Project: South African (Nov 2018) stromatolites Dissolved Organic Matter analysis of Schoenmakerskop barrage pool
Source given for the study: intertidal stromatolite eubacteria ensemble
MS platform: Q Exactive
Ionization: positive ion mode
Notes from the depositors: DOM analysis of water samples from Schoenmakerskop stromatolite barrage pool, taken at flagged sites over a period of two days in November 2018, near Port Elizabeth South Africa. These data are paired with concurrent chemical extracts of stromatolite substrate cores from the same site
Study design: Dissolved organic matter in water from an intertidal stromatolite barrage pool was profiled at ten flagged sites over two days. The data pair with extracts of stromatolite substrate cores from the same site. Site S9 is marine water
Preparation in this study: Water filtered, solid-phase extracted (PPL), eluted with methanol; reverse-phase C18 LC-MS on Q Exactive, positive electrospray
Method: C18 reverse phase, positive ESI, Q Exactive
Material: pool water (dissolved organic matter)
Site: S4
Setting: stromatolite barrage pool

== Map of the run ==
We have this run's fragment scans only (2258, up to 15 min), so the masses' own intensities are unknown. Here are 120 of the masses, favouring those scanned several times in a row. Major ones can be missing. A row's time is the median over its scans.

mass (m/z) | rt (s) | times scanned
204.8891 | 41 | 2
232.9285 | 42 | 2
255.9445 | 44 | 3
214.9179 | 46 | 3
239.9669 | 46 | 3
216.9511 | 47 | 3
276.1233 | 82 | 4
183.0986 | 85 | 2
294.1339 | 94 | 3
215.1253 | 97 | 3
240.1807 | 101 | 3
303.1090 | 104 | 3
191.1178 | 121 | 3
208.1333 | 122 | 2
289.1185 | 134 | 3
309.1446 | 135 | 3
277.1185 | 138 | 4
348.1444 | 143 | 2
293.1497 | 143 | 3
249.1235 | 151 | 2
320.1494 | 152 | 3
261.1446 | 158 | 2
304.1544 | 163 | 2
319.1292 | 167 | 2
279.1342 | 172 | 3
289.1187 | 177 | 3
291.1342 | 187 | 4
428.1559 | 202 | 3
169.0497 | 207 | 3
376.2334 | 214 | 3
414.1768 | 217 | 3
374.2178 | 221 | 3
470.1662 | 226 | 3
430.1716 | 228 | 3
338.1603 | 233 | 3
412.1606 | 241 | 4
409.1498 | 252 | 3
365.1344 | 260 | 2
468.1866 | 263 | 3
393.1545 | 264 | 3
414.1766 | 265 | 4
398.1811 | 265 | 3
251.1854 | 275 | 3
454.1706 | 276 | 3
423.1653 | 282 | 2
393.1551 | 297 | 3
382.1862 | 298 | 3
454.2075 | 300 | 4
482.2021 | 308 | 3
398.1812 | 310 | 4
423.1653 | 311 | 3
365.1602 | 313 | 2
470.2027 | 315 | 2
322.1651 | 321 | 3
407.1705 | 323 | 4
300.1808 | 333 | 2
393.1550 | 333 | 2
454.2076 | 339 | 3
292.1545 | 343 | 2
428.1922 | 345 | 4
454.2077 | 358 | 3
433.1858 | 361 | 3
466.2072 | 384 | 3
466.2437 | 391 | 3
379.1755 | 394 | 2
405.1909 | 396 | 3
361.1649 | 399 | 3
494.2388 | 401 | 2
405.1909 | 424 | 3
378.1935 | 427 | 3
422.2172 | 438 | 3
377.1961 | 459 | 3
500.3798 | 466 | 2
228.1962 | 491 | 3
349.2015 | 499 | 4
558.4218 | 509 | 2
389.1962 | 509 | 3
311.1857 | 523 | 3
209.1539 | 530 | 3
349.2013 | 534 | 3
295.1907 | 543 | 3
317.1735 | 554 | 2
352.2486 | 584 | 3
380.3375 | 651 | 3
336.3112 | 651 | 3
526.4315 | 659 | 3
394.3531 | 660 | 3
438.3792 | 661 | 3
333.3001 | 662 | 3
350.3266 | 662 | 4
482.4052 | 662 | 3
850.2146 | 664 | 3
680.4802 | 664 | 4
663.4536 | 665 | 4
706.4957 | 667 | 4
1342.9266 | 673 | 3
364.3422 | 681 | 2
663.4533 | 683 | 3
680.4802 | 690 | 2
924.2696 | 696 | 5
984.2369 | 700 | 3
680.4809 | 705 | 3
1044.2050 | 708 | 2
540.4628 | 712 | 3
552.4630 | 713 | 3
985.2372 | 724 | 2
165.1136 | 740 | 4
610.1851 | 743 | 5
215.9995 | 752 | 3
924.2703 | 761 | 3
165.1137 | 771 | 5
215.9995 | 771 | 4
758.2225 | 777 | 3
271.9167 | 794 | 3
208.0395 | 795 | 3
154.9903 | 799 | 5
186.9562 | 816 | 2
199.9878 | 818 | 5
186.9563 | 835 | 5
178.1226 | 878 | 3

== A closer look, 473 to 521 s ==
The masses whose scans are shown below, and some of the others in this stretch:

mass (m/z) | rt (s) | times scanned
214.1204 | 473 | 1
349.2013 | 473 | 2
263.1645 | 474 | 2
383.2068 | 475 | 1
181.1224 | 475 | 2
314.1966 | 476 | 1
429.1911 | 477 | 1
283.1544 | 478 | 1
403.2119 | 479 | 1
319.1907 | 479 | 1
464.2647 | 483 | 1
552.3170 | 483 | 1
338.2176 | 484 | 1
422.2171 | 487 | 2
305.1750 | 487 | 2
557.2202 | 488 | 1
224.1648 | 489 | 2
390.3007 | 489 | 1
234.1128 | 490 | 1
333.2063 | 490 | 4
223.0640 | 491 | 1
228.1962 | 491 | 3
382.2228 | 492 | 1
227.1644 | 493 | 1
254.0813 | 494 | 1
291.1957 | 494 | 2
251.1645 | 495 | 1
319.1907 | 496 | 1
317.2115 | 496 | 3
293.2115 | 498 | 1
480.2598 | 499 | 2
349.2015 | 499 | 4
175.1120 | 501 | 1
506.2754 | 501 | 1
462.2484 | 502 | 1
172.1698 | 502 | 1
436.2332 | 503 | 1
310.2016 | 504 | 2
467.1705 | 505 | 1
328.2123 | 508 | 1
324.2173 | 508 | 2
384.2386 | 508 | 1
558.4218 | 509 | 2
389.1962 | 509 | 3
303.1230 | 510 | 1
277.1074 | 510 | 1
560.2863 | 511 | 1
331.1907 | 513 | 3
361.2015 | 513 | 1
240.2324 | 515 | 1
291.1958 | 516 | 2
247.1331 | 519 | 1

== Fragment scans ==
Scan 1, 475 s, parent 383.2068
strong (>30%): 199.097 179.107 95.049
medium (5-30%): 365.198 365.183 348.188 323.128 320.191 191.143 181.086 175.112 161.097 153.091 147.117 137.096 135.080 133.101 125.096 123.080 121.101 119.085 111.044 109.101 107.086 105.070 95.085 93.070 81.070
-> Tentative composition C20H31O7+. Confidence 0.65.
Fragment ions:
  199.097 = C10H15O4+
  191.143 = C13H19O+
  181.086 = C10H13O3+
  179.107 = C11H15O2+
  175.112 = C12H15O+
  161.097 = C11H13O+
  153.091 = C9H13O2+
  147.117 = C11H15+
  137.096 = C9H13O+
  135.080 = C9H11O+
  133.101 = C10H13+
  125.096 = C8H13O+
  119.085 = C9H11+
  111.044 = C6H7O2+
  109.101 = C8H13+
  107.086 = C8H11+
  105.070 = C8H9+
  95.085 = C7H11+
  95.049 = C6H7O+
  93.070 = C7H9+
  81.070 = C6H9+

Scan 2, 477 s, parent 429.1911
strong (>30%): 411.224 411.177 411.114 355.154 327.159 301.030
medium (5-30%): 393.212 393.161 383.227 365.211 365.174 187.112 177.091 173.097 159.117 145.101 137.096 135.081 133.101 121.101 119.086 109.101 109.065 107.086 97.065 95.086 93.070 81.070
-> Tentative composition C24H29O7+. This ion alone may not settle the call. Confidence 0.70.
Fragment ions:
  365.174 = C23H25O4+
  355.154 = C21H23O5+
  327.159 = C20H23O4+
  187.112 = C13H15O+
  177.091 = C11H13O2+
  173.097 = C12H13O+
  159.117 = C12H15+
  145.101 = C11H13+
  137.096 = C9H13O+
  135.081 = C9H11O+
  133.101 = C10H13+
  119.086 = C9H11+
  109.101 = C8H13+
  109.065 = C7H9O+
  107.086 = C8H11+
  97.065 = C6H9O+
  95.086 = C7H11+
  93.070 = C7H9+
  81.070 = C6H9+

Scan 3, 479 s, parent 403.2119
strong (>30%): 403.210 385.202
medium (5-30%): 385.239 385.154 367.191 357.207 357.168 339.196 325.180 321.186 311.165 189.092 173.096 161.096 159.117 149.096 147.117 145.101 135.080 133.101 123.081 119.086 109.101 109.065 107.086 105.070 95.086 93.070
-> The ion is C23H31O6+. Confidence 1.00.
Fragment ions:
  403.210 = C23H31O6+ precursor
  385.202 = C23H29O5+
  367.191 = C23H27O4+
  357.207 = C22H29O4+
  339.196 = C22H27O3+
  325.180 = C21H25O3+
  321.186 = C22H25O2+
  311.165 = C20H23O3+
  189.092 = C12H13O2+
  173.096 = C12H13O+
  161.096 = C11H13O+
  159.117 = C12H15+
  149.096 = C10H13O+
  147.117 = C11H15+
  145.101 = C11H13+
  135.080 = C9H11O+
  133.101 = C10H13+
  119.086 = C9H11+
  109.101 = C8H13+
  109.065 = C7H9O+
  107.086 = C8H11+
  105.070 = C8H9+
  95.086 = C7H11+
  93.070 = C7H9+

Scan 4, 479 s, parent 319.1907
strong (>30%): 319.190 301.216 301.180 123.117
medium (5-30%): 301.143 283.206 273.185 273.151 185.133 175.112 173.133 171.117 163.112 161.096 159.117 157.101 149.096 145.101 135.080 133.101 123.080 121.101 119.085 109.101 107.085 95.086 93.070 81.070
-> The ion is C19H27O4+. Confidence 0.99.
Fragment ions:
  319.190 = C19H27O4+ precursor
  301.180 = C19H25O3+
  273.185 = C18H25O2+
  185.133 = C14H17+
  175.112 = C12H15O+
  173.133 = C13H17+
  171.117 = C13H15+
  163.112 = C11H15O+
  161.096 = C11H13O+
  159.117 = C12H15+
  157.101 = C12H13+
  149.096 = C10H13O+
  145.101 = C11H13+
  135.080 = C9H11O+
  133.101 = C10H13+
  123.117 = C9H15+
  119.085 = C9H11+
  109.101 = C8H13+
  107.085 = C8H11+
  95.086 = C7H11+
  93.070 = C7H9+
  81.070 = C6H9+

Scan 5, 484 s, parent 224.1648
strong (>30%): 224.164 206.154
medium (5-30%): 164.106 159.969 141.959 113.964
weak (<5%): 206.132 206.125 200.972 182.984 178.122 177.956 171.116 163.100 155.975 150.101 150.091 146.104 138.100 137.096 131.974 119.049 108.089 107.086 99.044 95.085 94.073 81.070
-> Ion C13H22NO2+, likely [M+H]+ of C13H21NO2; structure open. This scan alone may not settle the call. Confidence 0.88.
Fragment ions:
  224.164 = C13H22NO2+ precursor
  206.154 = C13H20NO+
  178.122 = C11H16NO+
  164.106 = C10H14NO+
  150.091 = C9H12NO+
  119.049 = C8H7O+
  107.086 = C8H11+
  99.044 = C5H7O2+
  95.085 = C7H11+
Chance of each structure for C13H21NO2 [M+H]+:
  CC(C)C=C1CC(C)(O)C2CCCN2C1=O: 0.19
  none of these: 0.81

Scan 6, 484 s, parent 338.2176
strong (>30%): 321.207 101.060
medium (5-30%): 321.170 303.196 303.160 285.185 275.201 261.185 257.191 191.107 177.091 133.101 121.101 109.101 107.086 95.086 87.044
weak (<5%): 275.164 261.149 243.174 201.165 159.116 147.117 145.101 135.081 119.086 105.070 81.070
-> Tentative composition C15H32NO7+. Confidence 0.59.
Fragment ions:
  191.107 = C12H15O2+
  177.091 = C11H13O2+
  159.116 = C12H15+
  133.101 = C10H13+
  109.101 = C8H13+
  107.086 = C8H11+
  101.060 = C5H9O2+
  95.086 = C7H11+
  87.044 = C4H7O2+

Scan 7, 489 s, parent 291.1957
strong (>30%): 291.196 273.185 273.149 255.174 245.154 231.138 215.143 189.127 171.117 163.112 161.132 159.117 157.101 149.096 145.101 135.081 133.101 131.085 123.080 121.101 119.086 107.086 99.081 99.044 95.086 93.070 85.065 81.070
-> Level 3: related to the [M+H]+ ion of Damsin, C=C1C(=O)OC2C1CCC(C)C1CCC(=O)C12C, with +C3H6 (+42.0470 Da). Formula C18H26O3, [M+H]+. The scaffold is a hypothesis.
Fragment ions:
  291.196 = C18H27O3+ precursor
  273.185 = C18H25O2+
  255.174 = C18H23O+
  231.138 = C15H19O2+
  215.143 = C15H19O+
  189.127 = C13H17O+
  171.117 = C13H15+
  163.112 = C11H15O+
  161.132 = C12H17+
  159.117 = C12H15+
  157.101 = C12H13+
  145.101 = C11H13+
  135.081 = C9H11O+
  133.101 = C10H13+
  131.085 = C10H11+
  119.086 = C9H11+
  107.086 = C8H11+
  95.086 = C7H11+
  93.070 = C7H9+
  81.070 = C6H9+

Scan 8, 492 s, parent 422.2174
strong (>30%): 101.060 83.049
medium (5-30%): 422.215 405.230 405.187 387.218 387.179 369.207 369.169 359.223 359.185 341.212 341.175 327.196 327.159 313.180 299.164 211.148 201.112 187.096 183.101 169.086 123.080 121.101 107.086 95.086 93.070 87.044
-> Ion C22H32NO7+, likely [M+NH4]+ of C22H28O7; structure open. Confidence 0.81.
Fragment ions:
  422.215 = C22H32NO7+ precursor
  387.179 = C22H27O6+
  369.169 = C22H25O5+
  359.185 = C21H27O5+
  341.175 = C21H25O4+
  327.196 = C21H27O3+
  327.159 = C20H23O4+
  313.180 = C20H25O3+
  299.164 = C19H23O3+
  211.148 = C16H19+
  201.112 = C10H17O4+
  187.096 = C9H15O4+
  183.101 = C10H15O3+
  169.086 = C9H13O3+
  107.086 = C8H11+
  101.060 = C5H9O2+
  95.086 = C7H11+
  93.070 = C7H9+
  87.044 = C4H7O2+
  83.049 = C5H7O+
Chance of each structure for C22H28O7 [M+NH4]+:
  Scytalidic-acid, CCCCCC1CC2=C(CC(O)(CCCC)CC3=C1C(=O)OC3=O)C(=O)OC2=O: 0.18
  none of these: 0.82

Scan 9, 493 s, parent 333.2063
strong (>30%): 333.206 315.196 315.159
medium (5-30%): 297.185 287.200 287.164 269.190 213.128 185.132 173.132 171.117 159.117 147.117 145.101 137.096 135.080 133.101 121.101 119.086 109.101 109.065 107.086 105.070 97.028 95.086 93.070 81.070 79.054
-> Ion C20H29O4+, likely [M+H]+ of C20H28O4; structure open. Confidence 0.78.
Fragment ions:
  333.206 = C20H29O4+ precursor
  315.196 = C20H27O3+
  297.185 = C20H25O2+
  287.200 = C19H27O2+
  287.164 = C18H23O3+
  269.190 = C19H25O+
  213.128 = C15H17O+
  185.132 = C14H17+
  173.132 = C13H17+
  171.117 = C13H15+
  159.117 = C12H15+
  147.117 = C11H15+
  145.101 = C11H13+
  137.096 = C9H13O+
  135.080 = C9H11O+
  133.101 = C10H13+
  119.086 = C9H11+
  109.101 = C8H13+
  109.065 = C7H9O+
  107.086 = C8H11+
  105.070 = C8H9+
  97.028 = C5H5O2+
  95.086 = C7H11+
  93.070 = C7H9+
  81.070 = C6H9+
  79.054 = C6H7+

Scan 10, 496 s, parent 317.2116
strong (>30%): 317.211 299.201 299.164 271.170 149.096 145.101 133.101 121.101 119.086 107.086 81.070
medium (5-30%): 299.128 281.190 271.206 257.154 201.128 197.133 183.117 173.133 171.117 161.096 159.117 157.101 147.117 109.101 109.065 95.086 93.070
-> Ion C20H29O3+, likely [M+H]+ of C20H28O3; structure open. Confidence 0.84.
Fragment ions:
  317.211 = C20H29O3+ precursor
  299.201 = C20H27O2+
  281.190 = C20H25O+
  271.206 = C19H27O+
  271.170 = C18H23O2+
  257.154 = C17H21O2+
  201.128 = C14H17O+
  197.133 = C15H17+
  183.117 = C14H15+
  173.133 = C13H17+
  171.117 = C13H15+
  161.096 = C11H13O+
  159.117 = C12H15+
  157.101 = C12H13+
  149.096 = C10H13O+
  147.117 = C11H15+
  145.101 = C11H13+
  133.101 = C10H13+
  119.086 = C9H11+
  109.101 = C8H13+
  109.065 = C7H9O+
  107.086 = C8H11+
  95.086 = C7H11+
  93.070 = C7H9+
  81.070 = C6H9+
Chance of each structure for C20H28O3 [M+H]+:
  CC1=CCCC2(C)OC2CCC(C)=CC2OC(=O)C(C)=C2CC1: 0.27
  phomactin N, C=C1CCC2(C)C(=C)C(=CCC2C)C(=O)C2OC2(C)CCC1O: 0.05
  none of these: 0.68

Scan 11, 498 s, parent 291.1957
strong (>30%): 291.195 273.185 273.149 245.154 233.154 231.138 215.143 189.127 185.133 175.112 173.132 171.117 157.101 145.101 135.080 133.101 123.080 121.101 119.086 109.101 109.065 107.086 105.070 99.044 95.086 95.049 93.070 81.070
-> Ion C18H27O3+, likely [M+H]+ of C18H26O3; structure open. Confidence 0.72.
Fragment ions:
  291.195 = C18H27O3+ precursor
  273.185 = C18H25O2+
  245.154 = C16H21O2+
  233.154 = C15H21O2+
  231.138 = C15H19O2+
  215.143 = C15H19O+
  189.127 = C13H17O+
  185.133 = C14H17+
  175.112 = C12H15O+
  173.132 = C13H17+
  171.117 = C13H15+
  157.101 = C12H13+
  145.101 = C11H13+
  135.080 = C9H11O+
  133.101 = C10H13+
  119.086 = C9H11+
  109.101 = C8H13+
  109.065 = C7H9O+
  107.086 = C8H11+
  105.070 = C8H9+
  99.044 = C5H7O2+
  95.086 = C7H11+
  95.049 = C6H7O+
  93.070 = C7H9+
  81.070 = C6H9+

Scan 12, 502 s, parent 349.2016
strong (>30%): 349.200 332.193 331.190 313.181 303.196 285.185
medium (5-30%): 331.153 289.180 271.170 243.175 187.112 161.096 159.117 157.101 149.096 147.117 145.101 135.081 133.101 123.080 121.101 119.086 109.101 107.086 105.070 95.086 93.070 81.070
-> Ion C20H29O5+, likely [M+H]+ of C20H28O5; structure open. Confidence 0.87.
Fragment ions:
  349.200 = C20H29O5+ precursor
  331.190 = C20H27O4+
  313.181 = C20H25O3+
  303.196 = C19H27O3+
  289.180 = C18H25O3+
  285.185 = C19H25O2+
  271.170 = C18H23O2+
  243.175 = C17H23O+
  187.112 = C13H15O+
  161.096 = C11H13O+
  159.117 = C12H15+
  157.101 = C12H13+
  149.096 = C10H13O+
  147.117 = C11H15+
  145.101 = C11H13+
  135.081 = C9H11O+
  133.101 = C10H13+
  119.086 = C9H11+
  109.101 = C8H13+
  107.086 = C8H11+
  105.070 = C8H9+
  95.086 = C7H11+
  93.070 = C7H9+
  81.070 = C6H9+

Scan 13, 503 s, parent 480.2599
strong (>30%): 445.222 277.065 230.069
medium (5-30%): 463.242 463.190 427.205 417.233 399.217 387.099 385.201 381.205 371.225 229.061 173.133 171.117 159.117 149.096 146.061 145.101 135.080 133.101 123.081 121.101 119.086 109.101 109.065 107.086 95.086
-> The ion is C25H38NO8+. Confidence 0.98.
Fragment ions:
  445.222 = C25H33O7+
  399.217 = C24H31O5+
  385.201 = C23H29O5+
  381.205 = C24H29O4+
  173.133 = C13H17+
  171.117 = C13H15+
  159.117 = C12H15+
  149.096 = C10H13O+
  145.101 = C11H13+
  135.080 = C9H11O+
  133.101 = C10H13+
  119.086 = C9H11+
  109.101 = C8H13+
  109.065 = C7H9O+
  107.086 = C8H11+
  95.086 = C7H11+

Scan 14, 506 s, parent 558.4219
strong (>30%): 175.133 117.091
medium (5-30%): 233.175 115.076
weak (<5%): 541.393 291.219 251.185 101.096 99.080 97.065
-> Tentatively PPG (9), CC(O)COC(C)COC(C)COC(C)COC(C)COC(C)COC(C)COC(C)COC(C)CO (C27H56O10, [M+NH4]+). Confidence 0.67.
Fragment ions:
  233.175 = C12H25O4+
  175.133 = C9H19O3+
  117.091 = C6H13O2+
  115.076 = C6H11O2+
  99.080 = C6H11O+
Chance of each structure for C27H56O10 [M+NH4]+:
  PPG (9), CC(O)COC(C)COC(C)COC(C)COC(C)COC(C)COC(C)COC(C)COC(C)CO: 0.67
  none of these: 0.33

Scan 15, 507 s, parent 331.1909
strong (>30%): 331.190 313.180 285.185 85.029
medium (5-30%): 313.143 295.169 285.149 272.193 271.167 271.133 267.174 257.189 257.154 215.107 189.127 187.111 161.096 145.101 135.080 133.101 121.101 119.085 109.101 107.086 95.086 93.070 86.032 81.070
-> The ion is C20H27O4+. Confidence 0.99.
Fragment ions:
  331.190 = C20H27O4+ precursor
  313.180 = C20H25O3+
  295.169 = C20H23O2+
  285.185 = C19H25O2+
  285.149 = C18H21O3+
  271.133 = C17H19O3+
  267.174 = C19H23O+
  257.189 = C18H25O+
  257.154 = C17H21O2+
  215.107 = C14H15O2+
  189.127 = C13H17O+
  187.111 = C13H15O+
  161.096 = C11H13O+
  145.101 = C11H13+
  135.080 = C9H11O+
  133.101 = C10H13+
  119.085 = C9H11+
  109.101 = C8H13+
  107.086 = C8H11+
  95.086 = C7H11+
  93.070 = C7H9+
  85.029 = C4H5O2+
  81.070 = C6H9+

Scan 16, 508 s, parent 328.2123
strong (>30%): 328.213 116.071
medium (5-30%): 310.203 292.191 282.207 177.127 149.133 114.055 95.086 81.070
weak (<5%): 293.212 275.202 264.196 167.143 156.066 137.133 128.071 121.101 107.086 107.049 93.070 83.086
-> The ion is C17H30NO5+. Confidence 1.00.
Fragment ions:
  328.213 = C17H30NO5+ precursor
  292.191 = C17H26NO3+
  282.207 = C16H28NO3+
  264.196 = C16H26NO2+
  177.127 = C12H17O+
  149.133 = C11H17+
  116.071 = C5H10NO2+
  114.055 = C5H8NO2+
  107.086 = C8H11+
  107.049 = C7H7O+
  95.086 = C7H11+
  81.070 = C6H9+

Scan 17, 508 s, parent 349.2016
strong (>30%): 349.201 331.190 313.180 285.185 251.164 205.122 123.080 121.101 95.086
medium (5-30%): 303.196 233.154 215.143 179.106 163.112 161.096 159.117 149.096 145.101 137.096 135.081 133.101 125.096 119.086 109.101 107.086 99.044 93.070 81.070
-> The ion is C20H29O5+. Confidence 1.00.
Fragment ions:
  349.201 = C20H29O5+ precursor
  331.190 = C20H27O4+
  313.180 = C20H25O3+
  303.196 = C19H27O3+
  285.185 = C19H25O2+
  251.164 = C15H23O3+
  233.154 = C15H21O2+
  215.143 = C15H19O+
  205.122 = C13H17O2+
  179.106 = C11H15O2+
  163.112 = C11H15O+
  161.096 = C11H13O+
  159.117 = C12H15+
  149.096 = C10H13O+
  145.101 = C11H13+
  137.096 = C9H13O+
  135.081 = C9H11O+
  133.101 = C10H13+
  125.096 = C8H13O+
  119.086 = C9H11+
  109.101 = C8H13+
  107.086 = C8H11+
  99.044 = C5H7O2+
  95.086 = C7H11+
  93.070 = C7H9+
  81.070 = C6H9+

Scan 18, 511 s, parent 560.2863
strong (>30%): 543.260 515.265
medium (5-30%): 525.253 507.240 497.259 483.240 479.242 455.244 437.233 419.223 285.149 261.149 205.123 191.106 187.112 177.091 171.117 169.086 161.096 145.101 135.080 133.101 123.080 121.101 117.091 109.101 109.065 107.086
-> Ion C30H42NO9+, likely [M+NH4]+ of C30H38O9; structure open. Confidence 0.97.
Fragment ions:
  543.260 = C30H39O9+
  515.265 = C29H39O8+
  479.242 = C29H35O6+
  455.244 = C27H35O6+
  437.233 = C27H33O5+
  419.223 = C27H31O4+
  285.149 = C18H21O3+
  261.149 = C16H21O3+
  205.123 = C13H17O2+
  191.106 = C12H15O2+
  187.112 = C13H15O+
  177.091 = C11H13O2+
  171.117 = C13H15+
  169.086 = C9H13O3+
  161.096 = C11H13O+
  145.101 = C11H13+
  135.080 = C9H11O+
  133.101 = C10H13+
  117.091 = C6H13O2+
  109.101 = C8H13+
  109.065 = C7H9O+
  107.086 = C8H11+

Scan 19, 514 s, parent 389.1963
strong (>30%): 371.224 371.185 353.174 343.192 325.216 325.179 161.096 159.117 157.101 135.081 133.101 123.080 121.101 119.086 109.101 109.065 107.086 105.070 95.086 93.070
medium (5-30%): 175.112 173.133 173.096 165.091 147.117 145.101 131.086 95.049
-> Mass differences fit H2O to 371.185, 2 H2O to 353.174, CH2O2 + H2O to 325.179. Fragments with one fitting formula: 173.133 C13H17+, 159.117 C12H15+, 157.101 C12H13+, 147.117 C11H15+, 145.101 C11H13+, 135.081 C9H11O+, 133.101 C10H13+, 131.086 C10H11+, 119.086 C9H11+, 109.101 C8H13+, 109.065 C7H9O+, 107.086 C8H11+, 105.070 C8H9+, 95.086 C7H11+, 95.049 C6H7O+, 93.070 C7H9+. No confident formula. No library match.

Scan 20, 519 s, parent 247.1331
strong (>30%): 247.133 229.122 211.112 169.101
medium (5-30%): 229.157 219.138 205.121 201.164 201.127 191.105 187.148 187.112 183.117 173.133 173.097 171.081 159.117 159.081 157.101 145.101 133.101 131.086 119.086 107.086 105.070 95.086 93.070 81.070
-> The ion is C15H19O3+. Confidence 1.00.
Fragment ions:
  247.133 = C15H19O3+ precursor
  229.122 = C15H17O2+
  219.138 = C14H19O2+
  211.112 = C15H15O+
  201.127 = C14H17O+
  187.112 = C13H15O+
  183.117 = C14H15+
  173.133 = C13H17+
  173.097 = C12H13O+
  171.081 = C12H11O+
  169.101 = C13H13+
  159.117 = C12H15+
  159.081 = C11H11O+
  157.101 = C12H13+
  145.101 = C11H13+
  133.101 = C10H13+
  131.086 = C10H11+
  119.086 = C9H11+
  107.086 = C8H11+
  105.070 = C8H9+
  95.086 = C7H11+
  93.070 = C7H9+
  81.070 = C6H9+

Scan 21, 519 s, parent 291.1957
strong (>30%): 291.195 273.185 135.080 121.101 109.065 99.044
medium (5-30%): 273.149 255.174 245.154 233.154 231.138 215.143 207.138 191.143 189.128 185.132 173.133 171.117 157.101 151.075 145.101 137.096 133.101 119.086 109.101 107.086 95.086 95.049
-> The ion is C18H27O3+. Confidence 1.00.
Fragment ions:
  291.195 = C18H27O3+ precursor
  273.185 = C18H25O2+
  255.174 = C18H23O+
  245.154 = C16H21O2+
  233.154 = C15H21O2+
  231.138 = C15H19O2+
  215.143 = C15H19O+
  207.138 = C13H19O2+
  191.143 = C13H19O+
  189.128 = C13H17O+
  185.132 = C14H17+
  173.133 = C13H17+
  171.117 = C13H15+
  157.101 = C12H13+
  151.075 = C9H11O2+
  145.101 = C11H13+
  137.096 = C9H13O+
  135.080 = C9H11O+
  133.101 = C10H13+
  119.086 = C9H11+
  109.101 = C8H13+
  109.065 = C7H9O+
  107.086 = C8H11+
  99.044 = C5H7O2+
  95.086 = C7H11+
  95.049 = C6H7O+

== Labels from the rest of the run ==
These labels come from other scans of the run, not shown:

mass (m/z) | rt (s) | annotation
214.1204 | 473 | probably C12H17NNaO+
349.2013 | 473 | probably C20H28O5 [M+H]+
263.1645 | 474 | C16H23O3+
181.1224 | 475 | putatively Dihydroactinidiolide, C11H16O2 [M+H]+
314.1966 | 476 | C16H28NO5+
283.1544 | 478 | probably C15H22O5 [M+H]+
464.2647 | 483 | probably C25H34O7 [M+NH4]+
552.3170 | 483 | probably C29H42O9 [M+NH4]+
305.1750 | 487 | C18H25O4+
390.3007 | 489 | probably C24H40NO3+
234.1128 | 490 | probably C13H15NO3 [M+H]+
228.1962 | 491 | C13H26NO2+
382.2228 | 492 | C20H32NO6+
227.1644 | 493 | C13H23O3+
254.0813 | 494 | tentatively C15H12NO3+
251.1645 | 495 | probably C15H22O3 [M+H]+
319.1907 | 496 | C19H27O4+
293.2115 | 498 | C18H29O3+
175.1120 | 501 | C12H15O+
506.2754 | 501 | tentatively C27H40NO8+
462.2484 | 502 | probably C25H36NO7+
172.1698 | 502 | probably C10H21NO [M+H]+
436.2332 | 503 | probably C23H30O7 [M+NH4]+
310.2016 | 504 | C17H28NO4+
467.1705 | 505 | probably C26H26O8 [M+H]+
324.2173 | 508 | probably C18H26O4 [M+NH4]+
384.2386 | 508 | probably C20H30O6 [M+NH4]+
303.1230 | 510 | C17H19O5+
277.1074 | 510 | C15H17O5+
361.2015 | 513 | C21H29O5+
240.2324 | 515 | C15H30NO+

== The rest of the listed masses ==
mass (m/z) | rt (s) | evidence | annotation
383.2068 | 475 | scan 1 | tentatively C20H31O7+
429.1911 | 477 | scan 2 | tentatively C24H29O7+
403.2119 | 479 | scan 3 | C23H31O6+
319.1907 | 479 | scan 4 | C19H27O4+
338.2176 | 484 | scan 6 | tentatively C15H32NO7+
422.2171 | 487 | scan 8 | probably C22H28O7 [M+NH4]+
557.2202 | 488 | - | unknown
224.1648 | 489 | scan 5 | probably C13H21NO2 [M+H]+
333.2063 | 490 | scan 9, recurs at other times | probably C20H28O4 [M+H]+ (perhaps background, or a peak's tail)
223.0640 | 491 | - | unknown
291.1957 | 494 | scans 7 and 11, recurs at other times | probably C18H26O3 [M+H]+ (perhaps background, or a peak's tail)
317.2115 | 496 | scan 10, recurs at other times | probably C20H28O3 [M+H]+ (perhaps background, or a peak's tail)
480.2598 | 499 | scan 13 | C25H38NO8+
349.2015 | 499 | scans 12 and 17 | probably C20H28O5 [M+H]+
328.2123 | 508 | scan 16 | C17H30NO5+
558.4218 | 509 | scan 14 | tentatively PPG (9), C27H56O10 [M+NH4]+, usually a lab contaminant
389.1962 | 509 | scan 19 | unknown
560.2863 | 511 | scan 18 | probably C30H38O9 [M+NH4]+
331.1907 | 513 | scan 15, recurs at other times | C20H27O4+ (perhaps background, or a peak's tail)
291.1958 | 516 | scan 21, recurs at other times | C18H27O3+ (perhaps background, or a peak's tail)
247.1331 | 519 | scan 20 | C15H19O3+